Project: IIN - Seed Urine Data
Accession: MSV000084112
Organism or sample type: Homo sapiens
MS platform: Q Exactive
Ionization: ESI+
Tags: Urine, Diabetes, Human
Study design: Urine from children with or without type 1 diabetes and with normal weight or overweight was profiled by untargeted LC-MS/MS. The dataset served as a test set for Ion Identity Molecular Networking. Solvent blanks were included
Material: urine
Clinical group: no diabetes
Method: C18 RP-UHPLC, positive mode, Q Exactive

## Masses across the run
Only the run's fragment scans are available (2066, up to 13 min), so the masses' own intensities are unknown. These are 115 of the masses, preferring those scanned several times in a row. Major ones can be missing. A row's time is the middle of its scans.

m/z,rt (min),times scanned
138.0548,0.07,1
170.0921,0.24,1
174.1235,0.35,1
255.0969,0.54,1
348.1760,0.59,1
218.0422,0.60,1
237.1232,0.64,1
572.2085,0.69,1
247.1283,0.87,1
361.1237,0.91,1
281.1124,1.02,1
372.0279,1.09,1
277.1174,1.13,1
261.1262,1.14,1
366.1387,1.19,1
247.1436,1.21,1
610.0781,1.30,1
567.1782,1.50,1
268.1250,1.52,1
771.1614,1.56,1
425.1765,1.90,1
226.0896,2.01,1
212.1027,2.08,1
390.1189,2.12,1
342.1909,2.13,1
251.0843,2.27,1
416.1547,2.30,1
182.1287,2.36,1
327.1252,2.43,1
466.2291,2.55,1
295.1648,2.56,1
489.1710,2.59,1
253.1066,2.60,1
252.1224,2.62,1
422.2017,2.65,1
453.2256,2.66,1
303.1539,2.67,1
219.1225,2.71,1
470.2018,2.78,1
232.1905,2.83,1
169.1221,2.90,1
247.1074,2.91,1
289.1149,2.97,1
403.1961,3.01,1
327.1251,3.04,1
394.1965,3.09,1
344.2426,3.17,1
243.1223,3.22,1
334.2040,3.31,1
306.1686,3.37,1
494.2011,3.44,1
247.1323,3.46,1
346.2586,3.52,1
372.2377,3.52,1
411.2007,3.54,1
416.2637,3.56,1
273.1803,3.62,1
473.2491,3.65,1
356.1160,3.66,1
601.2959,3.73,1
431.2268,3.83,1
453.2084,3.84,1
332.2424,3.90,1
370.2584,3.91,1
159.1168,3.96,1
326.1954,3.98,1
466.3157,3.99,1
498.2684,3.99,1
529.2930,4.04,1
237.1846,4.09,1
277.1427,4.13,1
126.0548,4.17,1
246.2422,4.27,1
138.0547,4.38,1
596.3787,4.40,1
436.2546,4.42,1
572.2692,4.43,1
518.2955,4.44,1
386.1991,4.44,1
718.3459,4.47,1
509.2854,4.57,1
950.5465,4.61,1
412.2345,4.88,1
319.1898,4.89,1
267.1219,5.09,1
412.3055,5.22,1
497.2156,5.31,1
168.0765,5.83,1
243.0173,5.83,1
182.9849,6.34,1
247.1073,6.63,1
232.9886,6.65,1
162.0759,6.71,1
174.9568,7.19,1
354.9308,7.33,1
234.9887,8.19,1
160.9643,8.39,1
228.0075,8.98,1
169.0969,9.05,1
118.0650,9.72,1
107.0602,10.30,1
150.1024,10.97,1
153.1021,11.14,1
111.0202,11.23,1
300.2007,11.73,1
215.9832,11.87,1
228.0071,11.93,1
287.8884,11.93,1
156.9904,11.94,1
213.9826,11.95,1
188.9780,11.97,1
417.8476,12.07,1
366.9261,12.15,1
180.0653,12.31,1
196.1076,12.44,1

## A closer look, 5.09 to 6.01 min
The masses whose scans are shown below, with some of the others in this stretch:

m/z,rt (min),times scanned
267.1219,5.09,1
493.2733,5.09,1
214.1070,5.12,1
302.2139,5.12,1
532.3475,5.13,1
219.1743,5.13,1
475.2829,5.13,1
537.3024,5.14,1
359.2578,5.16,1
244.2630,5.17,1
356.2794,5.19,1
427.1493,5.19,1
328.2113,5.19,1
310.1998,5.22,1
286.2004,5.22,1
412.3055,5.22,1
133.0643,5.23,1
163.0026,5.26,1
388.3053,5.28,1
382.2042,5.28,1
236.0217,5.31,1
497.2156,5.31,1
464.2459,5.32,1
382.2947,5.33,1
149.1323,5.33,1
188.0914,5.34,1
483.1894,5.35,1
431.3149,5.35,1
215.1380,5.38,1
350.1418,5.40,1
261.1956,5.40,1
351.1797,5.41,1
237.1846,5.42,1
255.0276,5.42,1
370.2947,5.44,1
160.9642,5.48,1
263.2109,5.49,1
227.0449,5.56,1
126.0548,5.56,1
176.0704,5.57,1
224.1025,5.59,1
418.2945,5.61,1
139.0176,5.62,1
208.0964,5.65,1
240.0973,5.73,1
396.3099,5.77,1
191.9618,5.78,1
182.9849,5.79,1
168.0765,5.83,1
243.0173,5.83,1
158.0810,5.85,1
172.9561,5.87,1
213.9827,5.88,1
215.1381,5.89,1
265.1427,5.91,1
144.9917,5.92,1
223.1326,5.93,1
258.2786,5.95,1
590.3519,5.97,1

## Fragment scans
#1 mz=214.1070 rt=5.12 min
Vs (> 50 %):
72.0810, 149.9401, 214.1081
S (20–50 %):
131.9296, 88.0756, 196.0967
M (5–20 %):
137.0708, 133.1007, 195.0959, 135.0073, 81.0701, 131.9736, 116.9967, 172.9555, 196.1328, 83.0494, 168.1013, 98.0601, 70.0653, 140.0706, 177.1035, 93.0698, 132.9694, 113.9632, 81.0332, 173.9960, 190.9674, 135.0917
Best ion formula, uncertain: C10H16NO4+. A better scan would help confirm this.

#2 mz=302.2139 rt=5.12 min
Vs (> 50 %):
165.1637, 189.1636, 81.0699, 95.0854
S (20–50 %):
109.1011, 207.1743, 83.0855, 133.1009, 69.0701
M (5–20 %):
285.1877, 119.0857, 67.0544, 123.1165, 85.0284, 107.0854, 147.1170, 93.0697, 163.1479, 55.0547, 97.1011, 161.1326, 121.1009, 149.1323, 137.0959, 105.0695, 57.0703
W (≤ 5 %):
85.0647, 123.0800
Best ion formula, uncertain: C16H32NO2S+. Confidence 0.81.
Peak formulas, by exact mass: 55.0547 = C4H7+ | 57.0703 = C4H9+ | 67.0544 = C5H7+ | 69.0701 = C5H9+ | 81.0699 = C6H9+ | 83.0855 = C6H11+ | 85.0284 = C4H5O2+ | 85.0647 = C5H9O+ | 93.0697 = C7H9+ | 95.0854 = C7H11+ | 97.1011 = C7H13+ | 105.0695 = C8H9+ | 107.0854 = C8H11+ | 109.1011 = C8H13+ loss of C8H19NO2S | 119.0857 = C9H11+ | 121.1009 = C9H13+ | 123.0800 = C8H11O+ | 123.1165 = C9H15+ loss of C7H17NO2S | 133.1009 = C10H13+ | 137.0959 = C9H13O+ | 147.1170 = C11H15+ | 149.1323 = C11H17+ | 161.1326 = C12H17+ | 163.1479 = C12H19+ | 165.1637 = C12H21+ loss of C4H11NO2S | 189.1636 = C14H21+ | 207.1743 = C14H23O+ | 285.1877 = C16H29O2S+ loss of NH3

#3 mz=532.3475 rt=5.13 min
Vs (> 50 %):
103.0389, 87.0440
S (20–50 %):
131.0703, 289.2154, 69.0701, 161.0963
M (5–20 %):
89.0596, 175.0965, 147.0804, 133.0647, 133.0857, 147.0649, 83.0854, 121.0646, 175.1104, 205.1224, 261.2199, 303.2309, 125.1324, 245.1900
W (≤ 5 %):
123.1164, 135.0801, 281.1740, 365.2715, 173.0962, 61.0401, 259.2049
Likely formula C27H46O9 ([M+NH4]+, ion C27H50NO9+). Confidence 0.97.
Peak formulas, by exact mass: 69.0701 = C5H9+ | 83.0854 = C6H11+ | 87.0440 = C4H7O2+ | 89.0596 = C4H9O2+ | 103.0389 = C4H7O3+ | 121.0646 = C8H9O+ | 123.1164 = C9H15+ | 125.1324 = C9H17+ | 131.0703 = C6H11O3+ | 133.0647 = C9H9O+ | 133.0857 = C6H13O3+ | 135.0801 = C9H11O+ | 147.0649 = C6H11O4+ | 147.0804 = C10H11O+ | 161.0963 = C11H13O+ | 173.0962 = C12H13O+ | 175.0965 = C8H15O4+ | 205.1224 = C13H17O2+ | 245.1900 = C17H25O+ | 259.2049 = C18H27O+ | 281.1740 = C16H25O4+ | 289.2154 = C19H29O2+

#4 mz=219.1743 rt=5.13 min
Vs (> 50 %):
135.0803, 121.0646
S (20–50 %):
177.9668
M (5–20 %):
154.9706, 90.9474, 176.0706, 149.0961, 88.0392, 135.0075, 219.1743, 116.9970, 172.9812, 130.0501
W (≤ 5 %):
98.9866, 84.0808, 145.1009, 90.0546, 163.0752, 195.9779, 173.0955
Likely formula C15H22O ([M+H]+, ion C15H23O+). Confidence 0.78.
Chance of each structure for C15H22O [M+H]+: 11% Xanthorrhizol, CC(C)=CCCC(C)c1ccc(C)c(O)c1 | 5% Curcuphenol, CC(C)=CCCC(C)c1ccc(C)cc1O | 5% 2-methyl-4-[(2R)-6-methylhept-5-en-2-yl]phenol, CC(C)=CCCC(C)c1ccc(O)c(C)c1 | 79% something else
Peak formulas, by exact mass: 121.0646 = C8H9O+ loss of C7H14 | 135.0803 = C9H11O+ loss of C6H12 | 145.1009 = C11H13+ loss of C4H10O | 149.0961 = C10H13O+ loss of C5H10 | 219.1743 = C15H23O+ precursor

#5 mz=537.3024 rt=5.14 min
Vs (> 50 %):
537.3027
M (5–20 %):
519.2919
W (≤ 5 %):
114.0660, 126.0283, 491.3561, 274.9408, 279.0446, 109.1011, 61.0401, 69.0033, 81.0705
Comes out with scan 3, and the two masses fit one molecule, C27H46O9, as [M+NH4]+ there and [M+Na]+ here. So this ion is probably C27H46NaO9+.
Peak formulas, by exact mass: 81.0705 = C6H9+ | 109.1011 = C8H13+ | 519.2919 = C27H44NaO8+ loss of H2O | 537.3027 = C27H46NaO9+ precursor

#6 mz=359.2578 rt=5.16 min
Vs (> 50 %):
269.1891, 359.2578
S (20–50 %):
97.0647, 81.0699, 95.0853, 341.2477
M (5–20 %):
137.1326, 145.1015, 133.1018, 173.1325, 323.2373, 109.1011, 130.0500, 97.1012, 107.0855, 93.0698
Ion formula C23H35O3+; adduct and structure open. Confidence 1.00.
Peak formulas, by exact mass: 81.0699 = C6H9+ | 93.0698 = C7H9+ | 95.0853 = C7H11+ | 97.0647 = C6H9O+ | 97.1012 = C7H13+ | 107.0855 = C8H11+ | 109.1011 = C8H13+ | 133.1018 = C10H13+ | 137.1326 = C10H17+ | 145.1015 = C11H13+ | 173.1325 = C13H17+ loss of C10H18O3 | 269.1891 = C19H25O+ loss of C4H10O2 | 323.2373 = C23H31O+ loss of 2 H2O | 341.2477 = C23H33O2+ loss of H2O | 359.2578 = C23H35O3+ precursor

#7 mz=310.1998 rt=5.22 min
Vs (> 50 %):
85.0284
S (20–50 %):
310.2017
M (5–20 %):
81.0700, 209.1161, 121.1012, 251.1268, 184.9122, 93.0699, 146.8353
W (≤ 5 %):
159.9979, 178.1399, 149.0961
Ion formula C17H28NO4+; adduct and structure open. Confidence 1.00.
Peak formulas, by exact mass: 81.0700 = C6H9+ | 85.0284 = C4H5O2+ | 93.0699 = C7H9+ | 121.1012 = C9H13+ loss of C8H15NO4 | 149.0961 = C10H13O+ loss of C7H15NO3 | 209.1161 = C12H17O3+ loss of C5H11NO | 251.1268 = C14H19O4+ loss of C3H9N | 310.2017 = C17H28NO4+ precursor

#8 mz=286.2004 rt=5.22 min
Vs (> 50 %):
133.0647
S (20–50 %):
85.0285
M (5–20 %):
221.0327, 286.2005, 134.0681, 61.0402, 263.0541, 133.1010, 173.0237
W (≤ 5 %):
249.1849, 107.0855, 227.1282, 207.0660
Ion formula C15H28NO4+; adduct and structure open. A better scan would help confirm this. Confidence 0.92.
Peak formulas, by exact mass: 85.0285 = C4H5O2+ | 107.0855 = C8H11+ loss of C7H17NO4 | 133.0647 = C9H9O+ | 133.1010 = C10H13+ | 227.1282 = C12H19O4+ loss of C3H9N | 286.2005 = C15H28NO4+ precursor

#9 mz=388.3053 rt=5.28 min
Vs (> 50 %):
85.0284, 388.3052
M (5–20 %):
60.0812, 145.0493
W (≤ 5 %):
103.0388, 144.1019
acylcarnitine; CAR 14:0;O; C21H41NO5; [M+H]+.
Peak formulas, by exact mass: 60.0812 = C3H10N+ | 85.0284 = C4H5O2+ | 103.0388 = C4H7O3+ | 144.1019 = C7H14NO2+ | 145.0493 = C6H9O4+ | 388.3052 = C21H42NO5+ precursor

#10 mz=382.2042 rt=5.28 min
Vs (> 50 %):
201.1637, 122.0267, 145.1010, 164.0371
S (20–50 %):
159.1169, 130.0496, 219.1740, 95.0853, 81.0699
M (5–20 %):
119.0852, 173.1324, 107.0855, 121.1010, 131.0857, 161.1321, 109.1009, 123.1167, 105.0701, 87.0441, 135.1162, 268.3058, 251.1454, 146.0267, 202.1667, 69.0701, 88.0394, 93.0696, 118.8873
Likely formula C20H31NO4S ([M+H]+, ion C20H32NO4S+). Confidence 0.71.
Peak formulas, by exact mass: 69.0701 = C5H9+ | 81.0699 = C6H9+ | 87.0441 = C4H7O2+ | 88.0394 = C3H6NO2+ | 93.0696 = C7H9+ | 95.0853 = C7H11+ | 105.0701 = C8H9+ | 107.0855 = C8H11+ | 109.1009 = C8H13+ | 119.0852 = C9H11+ | 121.1010 = C9H13+ | 122.0267 = C3H8NO2S+ | 123.1167 = C9H15+ | 130.0496 = C5H8NO3+ | 131.0857 = C10H11+ | 135.1162 = C10H15+ | 145.1010 = C11H13+ | 146.0267 = C5H8NO2S+ | 159.1169 = C12H15+ | 161.1321 = C12H17+ | 164.0371 = C5H10NO3S+ | 173.1324 = C13H17+ | 201.1637 = C15H21+ loss of C5H11NO4S | 219.1740 = C15H23O+ loss of C5H9NO3S | 251.1454 = C15H23OS+ loss of C5H9NO3

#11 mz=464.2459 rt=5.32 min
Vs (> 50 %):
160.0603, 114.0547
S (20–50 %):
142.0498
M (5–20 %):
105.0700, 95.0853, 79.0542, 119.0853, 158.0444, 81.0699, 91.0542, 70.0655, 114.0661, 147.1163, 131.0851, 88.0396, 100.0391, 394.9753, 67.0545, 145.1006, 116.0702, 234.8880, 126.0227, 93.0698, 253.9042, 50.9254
Tentative formulas, best first: C25H38NO5S+, score 0.66. Under C25H38NO5S+: assigned ions: 160.0603 C6H10NO4+, 158.0444 C6H8NO4+, 147.1163 C11H15+, 145.1006 C11H13+, 142.0498 C6H8NO3+, 131.0851 C10H11+, 126.0227 C2H8NO3S+, 119.0853 C9H11+, 116.0702 C5H10NO2+, 114.0547 C5H8NO2+, 105.0700 C8H9+, 100.0391 C4H6NO2+, 95.0853 C7H11+, 93.0698 C7H9+, 91.0542 C7H7+, 88.0396 C3H6NO2+, 81.0699 C6H9+, 79.0542 C6H7+, 70.0655 C4H8N+, 67.0545 C5H7+. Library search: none.

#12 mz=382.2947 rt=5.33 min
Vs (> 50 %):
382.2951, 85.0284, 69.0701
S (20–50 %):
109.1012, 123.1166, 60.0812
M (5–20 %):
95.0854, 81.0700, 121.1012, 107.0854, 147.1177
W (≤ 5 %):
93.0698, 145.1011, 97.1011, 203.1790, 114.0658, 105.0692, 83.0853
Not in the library, but it fragments like CAR 18:2 offset by -42.0470 = -C3H6. Likely C22H39NO4, observed as [M+H]+. The scaffold is a hypothesis.
Peak formulas, by exact mass: 60.0812 = C3H10N+ | 69.0701 = C5H9+ | 81.0700 = C6H9+ | 83.0853 = C6H11+ | 85.0284 = C4H5O2+ | 95.0854 = C7H11+ | 97.1011 = C7H13+ | 105.0692 = C8H9+ | 109.1012 = C8H13+ | 121.1012 = C9H13+ | 123.1166 = C9H15+ | 147.1177 = C11H15+ | 203.1790 = C15H23+ loss of C7H17NO4 | 382.2951 = C22H40NO4+ precursor

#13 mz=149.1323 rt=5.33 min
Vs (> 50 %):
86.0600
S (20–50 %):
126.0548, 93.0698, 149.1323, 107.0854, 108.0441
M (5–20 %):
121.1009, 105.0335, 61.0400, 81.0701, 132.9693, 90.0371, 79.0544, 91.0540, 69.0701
Ion formula C11H17+; adduct and structure open. Some main peaks are unassigned, so the spectrum may be mixed.

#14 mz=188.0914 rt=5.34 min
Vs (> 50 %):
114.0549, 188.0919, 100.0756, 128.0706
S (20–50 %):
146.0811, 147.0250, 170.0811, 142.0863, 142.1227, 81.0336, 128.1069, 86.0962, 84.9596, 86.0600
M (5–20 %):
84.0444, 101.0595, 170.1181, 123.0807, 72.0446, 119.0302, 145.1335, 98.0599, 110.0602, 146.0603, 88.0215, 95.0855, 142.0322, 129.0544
Likely formula C8H13NO4 ([M+H]+, ion C8H14NO4+). Confidence 0.79.
Peak formulas, by exact mass: 72.0446 = C3H6NO+ loss of C5H8O3 | 81.0336 = C5H5O+ loss of C3H9NO3 | 84.0444 = C4H6NO+ loss of C4H8O3 | 86.0600 = C4H8NO+ loss of C4H6O3 | 86.0962 = C5H12N+ loss of C3H2O4 | 95.0855 = C7H11+ loss of CH3NO4 | 98.0599 = C5H8NO+ loss of C3H6O3 | 100.0756 = C5H10NO+ loss of C3H4O3 | 101.0595 = C5H9O2+ loss of C3H5NO2 | 110.0602 = C6H8NO+ loss of C2H6O3 | 114.0549 = C5H8NO2+ loss of C3H6O2 | 128.0706 = C6H10NO2+ loss of C2H4O2 | 129.0544 = C6H9O3+ loss of C2H5NO | 142.0863 = C7H12NO2+ loss of CH2O2 | 146.0811 = C6H12NO3+ loss of C2H2O | 170.0811 = C8H12NO3+ loss of H2O | 188.0919 = C8H14NO4+ precursor

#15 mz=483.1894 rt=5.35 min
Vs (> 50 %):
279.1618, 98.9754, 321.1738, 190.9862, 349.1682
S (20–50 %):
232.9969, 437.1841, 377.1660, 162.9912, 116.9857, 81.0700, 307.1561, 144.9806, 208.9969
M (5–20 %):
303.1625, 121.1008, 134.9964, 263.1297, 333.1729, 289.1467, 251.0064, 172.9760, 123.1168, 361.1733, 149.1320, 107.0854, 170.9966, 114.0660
Losses from the precursor: CH2O2 to 437.1841. Low-mass fragments fit 149.1320 C11H17+, 123.1168 C9H15+, 121.1008 C9H13+, 114.0660 C4H8N3O+, 107.0854 C8H11+, 81.0700 C6H9+. No formula scored well. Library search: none.

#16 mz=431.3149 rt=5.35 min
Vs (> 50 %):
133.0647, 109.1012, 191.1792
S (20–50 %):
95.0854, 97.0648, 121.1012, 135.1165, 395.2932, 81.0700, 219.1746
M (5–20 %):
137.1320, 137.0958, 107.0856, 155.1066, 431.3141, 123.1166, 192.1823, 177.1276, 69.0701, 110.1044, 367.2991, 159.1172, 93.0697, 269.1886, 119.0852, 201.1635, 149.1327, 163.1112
Ion formula C27H43O4+; adduct and structure open. Confidence 0.93.
Peak formulas, by exact mass: 69.0701 = C5H9+ | 81.0700 = C6H9+ | 93.0697 = C7H9+ | 95.0854 = C7H11+ | 97.0648 = C6H9O+ | 107.0856 = C8H11+ | 109.1012 = C8H13+ | 119.0852 = C9H11+ | 121.1012 = C9H13+ | 123.1166 = C9H15+ | 133.0647 = C9H9O+ | 135.1165 = C10H15+ | 137.0958 = C9H13O+ | 137.1320 = C10H17+ | 149.1327 = C11H17+ | 155.1066 = C9H15O2+ | 159.1172 = C12H15+ | 163.1112 = C11H15O+ | 177.1276 = C12H17O+ | 191.1792 = C14H23+ | 201.1635 = C15H21+ | 219.1746 = C15H23O+ | 269.1886 = C19H25O+ loss of C8H18O3 | 367.2991 = C26H39O+ loss of CH2O2 + H2O | 395.2932 = C27H39O2+ loss of 2 H2O | 431.3141 = C27H43O4+ precursor

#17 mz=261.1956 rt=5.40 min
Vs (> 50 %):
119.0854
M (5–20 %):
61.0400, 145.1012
Best ion formula, uncertain: C16H25N2O+. Confidence 0.54.
Peak formulas, by exact mass: 119.0854 = C9H11+ loss of C7H14N2O | 145.1012 = C11H13+ loss of C5H12N2O

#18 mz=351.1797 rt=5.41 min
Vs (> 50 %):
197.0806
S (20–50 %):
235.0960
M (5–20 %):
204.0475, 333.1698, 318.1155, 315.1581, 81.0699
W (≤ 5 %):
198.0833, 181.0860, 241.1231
Ion formula C19H27O6+; adduct and structure open. Confidence 0.99.
Peak formulas, by exact mass: 81.0699 = C6H9+ | 181.0860 = C10H13O3+ loss of C9H14O3 | 197.0806 = C10H13O4+ loss of C9H14O2 | 235.0960 = C13H15O4+ loss of C6H12O2 | 241.1231 = C16H17O2+ | 315.1581 = C19H23O4+ loss of 2 H2O | 333.1698 = C19H25O5+ loss of H2O

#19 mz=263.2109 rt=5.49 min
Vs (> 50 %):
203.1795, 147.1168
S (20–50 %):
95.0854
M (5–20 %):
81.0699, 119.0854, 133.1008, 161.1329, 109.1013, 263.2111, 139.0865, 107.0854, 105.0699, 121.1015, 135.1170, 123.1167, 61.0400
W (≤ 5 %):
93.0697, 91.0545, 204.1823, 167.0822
Ion formula C16H27N2O+; adduct and structure open. Confidence 0.94.
Peak formulas, by exact mass: 81.0699 = C6H9+ loss of C10H18N2O | 91.0545 = C7H7+ loss of C9H20N2O | 93.0697 = C7H9+ loss of C9H18N2O | 95.0854 = C7H11+ loss of C9H16N2O | 105.0699 = C8H9+ loss of C8H18N2O | 107.0854 = C8H11+ loss of C8H16N2O | 109.1013 = C8H13+ loss of C8H14N2O | 119.0854 = C9H11+ loss of C7H16N2O | 121.1015 = C9H13+ loss of C7H14N2O | 123.1167 = C9H15+ loss of C7H12N2O | 133.1008 = C10H13+ loss of C6H14N2O | 135.1170 = C10H15+ loss of C6H12N2O | 139.0865 = C7H11N2O+ loss of C9H16 | 147.1168 = C11H15+ loss of C5H12N2O | 161.1329 = C12H17+ loss of C4H10N2O | 203.1795 = C15H23+ loss of CH4N2O | 263.2111 = C16H27N2O+ precursor

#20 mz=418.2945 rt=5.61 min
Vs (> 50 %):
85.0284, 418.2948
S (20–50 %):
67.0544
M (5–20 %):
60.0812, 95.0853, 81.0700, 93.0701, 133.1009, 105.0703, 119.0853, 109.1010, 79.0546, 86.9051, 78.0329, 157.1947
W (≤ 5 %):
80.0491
A weak lead: CAR 18:5, C25H39NO4, [M+H]+. Confidence 0.66.
Peak formulas, by exact mass: 60.0812 = C3H10N+ | 67.0544 = C5H7+ | 78.0329 = C5H4N+ | 79.0546 = C6H7+ | 80.0491 = C5H6N+ | 81.0700 = C6H9+ | 85.0284 = C4H5O2+ | 93.0701 = C7H9+ | 95.0853 = C7H11+ | 105.0703 = C8H9+ | 109.1010 = C8H13+ | 119.0853 = C9H11+ | 133.1009 = C10H13+ | 157.1947 = C11H25+ | 418.2948 = C25H40NO4+ precursor

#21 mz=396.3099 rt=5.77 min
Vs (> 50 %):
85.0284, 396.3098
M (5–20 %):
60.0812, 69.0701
Ion formula C23H42NO4+; adduct and structure open. Confidence 1.00.
Peak formulas, by exact mass: 60.0812 = C3H10N+ | 69.0701 = C5H9+ | 85.0284 = C4H5O2+ | 396.3098 = C23H42NO4+ precursor

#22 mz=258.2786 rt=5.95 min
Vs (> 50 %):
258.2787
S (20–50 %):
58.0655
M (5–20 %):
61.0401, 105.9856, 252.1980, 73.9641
Ion formula C16H36NO+; adduct and structure open. Confidence 0.95.
Peak formulas, by exact mass: 58.0655 = C3H8N+ | 258.2787 = C16H36NO+ precursor

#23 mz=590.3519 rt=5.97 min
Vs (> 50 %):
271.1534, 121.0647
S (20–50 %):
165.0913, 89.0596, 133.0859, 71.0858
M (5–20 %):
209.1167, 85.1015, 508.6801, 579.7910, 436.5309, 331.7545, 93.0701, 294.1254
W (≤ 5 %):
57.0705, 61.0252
Tentative formulas, best first: C29H52NO11+, score 0.61. Under C29H52NO11+: assigned ions: 271.1534 C14H23O5+, 209.1167 C12H17O3+, 165.0913 C10H13O2+, 133.0859 C6H13O3+, 121.0647 C8H9O+, 93.0701 C7H9+, 89.0596 C4H9O2+, 85.1015 C6H13+, 71.0858 C5H11+, 57.0705 C4H9+. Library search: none.

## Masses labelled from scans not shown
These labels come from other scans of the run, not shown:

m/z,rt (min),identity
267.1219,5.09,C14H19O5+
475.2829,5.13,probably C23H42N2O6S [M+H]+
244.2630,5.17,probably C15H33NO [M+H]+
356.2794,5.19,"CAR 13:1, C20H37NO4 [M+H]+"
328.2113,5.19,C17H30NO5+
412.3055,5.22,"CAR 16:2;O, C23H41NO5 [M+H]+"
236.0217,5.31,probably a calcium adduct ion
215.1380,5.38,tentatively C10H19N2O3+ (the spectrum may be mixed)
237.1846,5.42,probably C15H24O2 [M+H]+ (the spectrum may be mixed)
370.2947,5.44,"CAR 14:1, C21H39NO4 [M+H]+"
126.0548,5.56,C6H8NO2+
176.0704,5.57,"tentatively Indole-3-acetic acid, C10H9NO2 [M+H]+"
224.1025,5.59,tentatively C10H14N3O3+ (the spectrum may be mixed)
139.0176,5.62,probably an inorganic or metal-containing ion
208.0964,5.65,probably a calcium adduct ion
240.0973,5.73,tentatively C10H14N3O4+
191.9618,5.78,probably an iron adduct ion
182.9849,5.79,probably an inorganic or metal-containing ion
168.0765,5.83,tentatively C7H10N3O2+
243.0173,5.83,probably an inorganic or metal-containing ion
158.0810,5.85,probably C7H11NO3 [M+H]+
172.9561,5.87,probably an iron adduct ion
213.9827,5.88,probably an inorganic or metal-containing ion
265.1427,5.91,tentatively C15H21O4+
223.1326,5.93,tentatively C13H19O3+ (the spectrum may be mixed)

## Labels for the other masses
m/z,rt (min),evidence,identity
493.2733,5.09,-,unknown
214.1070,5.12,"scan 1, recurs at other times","tentatively C10H16NO4+ (perhaps background, or a peak's tail)"
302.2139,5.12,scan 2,tentatively C16H32NO2S+
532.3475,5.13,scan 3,probably C27H46O9 [M+NH4]+
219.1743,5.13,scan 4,probably C15H22O [M+H]+
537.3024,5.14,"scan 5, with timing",probably [M+Na]+ of the molecule that gives 532.3475 (C27H46O9)
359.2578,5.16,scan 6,C23H35O3+
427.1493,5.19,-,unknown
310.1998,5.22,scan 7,C17H28NO4+
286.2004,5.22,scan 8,probably C15H28NO4+
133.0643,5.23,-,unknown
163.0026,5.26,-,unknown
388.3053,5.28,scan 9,"CAR 14:0;O, C21H41NO5 [M+H]+"
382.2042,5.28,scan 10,probably C20H31NO4S [M+H]+
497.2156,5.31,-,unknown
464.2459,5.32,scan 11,unknown
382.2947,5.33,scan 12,probably C22H39NO4 [M+H]+
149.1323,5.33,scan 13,probably C11H17+ (the spectrum may be mixed)
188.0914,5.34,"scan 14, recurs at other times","probably C8H13NO4 [M+H]+ (perhaps background, or a peak's tail)"
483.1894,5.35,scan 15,unknown
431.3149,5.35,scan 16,C27H43O4+
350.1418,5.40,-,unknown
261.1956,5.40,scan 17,tentatively C16H25N2O+
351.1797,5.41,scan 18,C19H27O6+
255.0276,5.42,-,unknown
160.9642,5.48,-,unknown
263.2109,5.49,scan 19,C16H27N2O+
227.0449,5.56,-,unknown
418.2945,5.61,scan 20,"tentatively CAR 18:5, C25H39NO4 [M+H]+"
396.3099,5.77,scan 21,C23H42NO4+
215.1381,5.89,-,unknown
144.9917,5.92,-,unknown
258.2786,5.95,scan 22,C16H36NO+
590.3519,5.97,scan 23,unknown

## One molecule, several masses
- At 5.13 min, 2 masses probably come from one molecule, C27H46O9: 532.3475 [M+NH4]+ and 537.3024 [M+Na]+.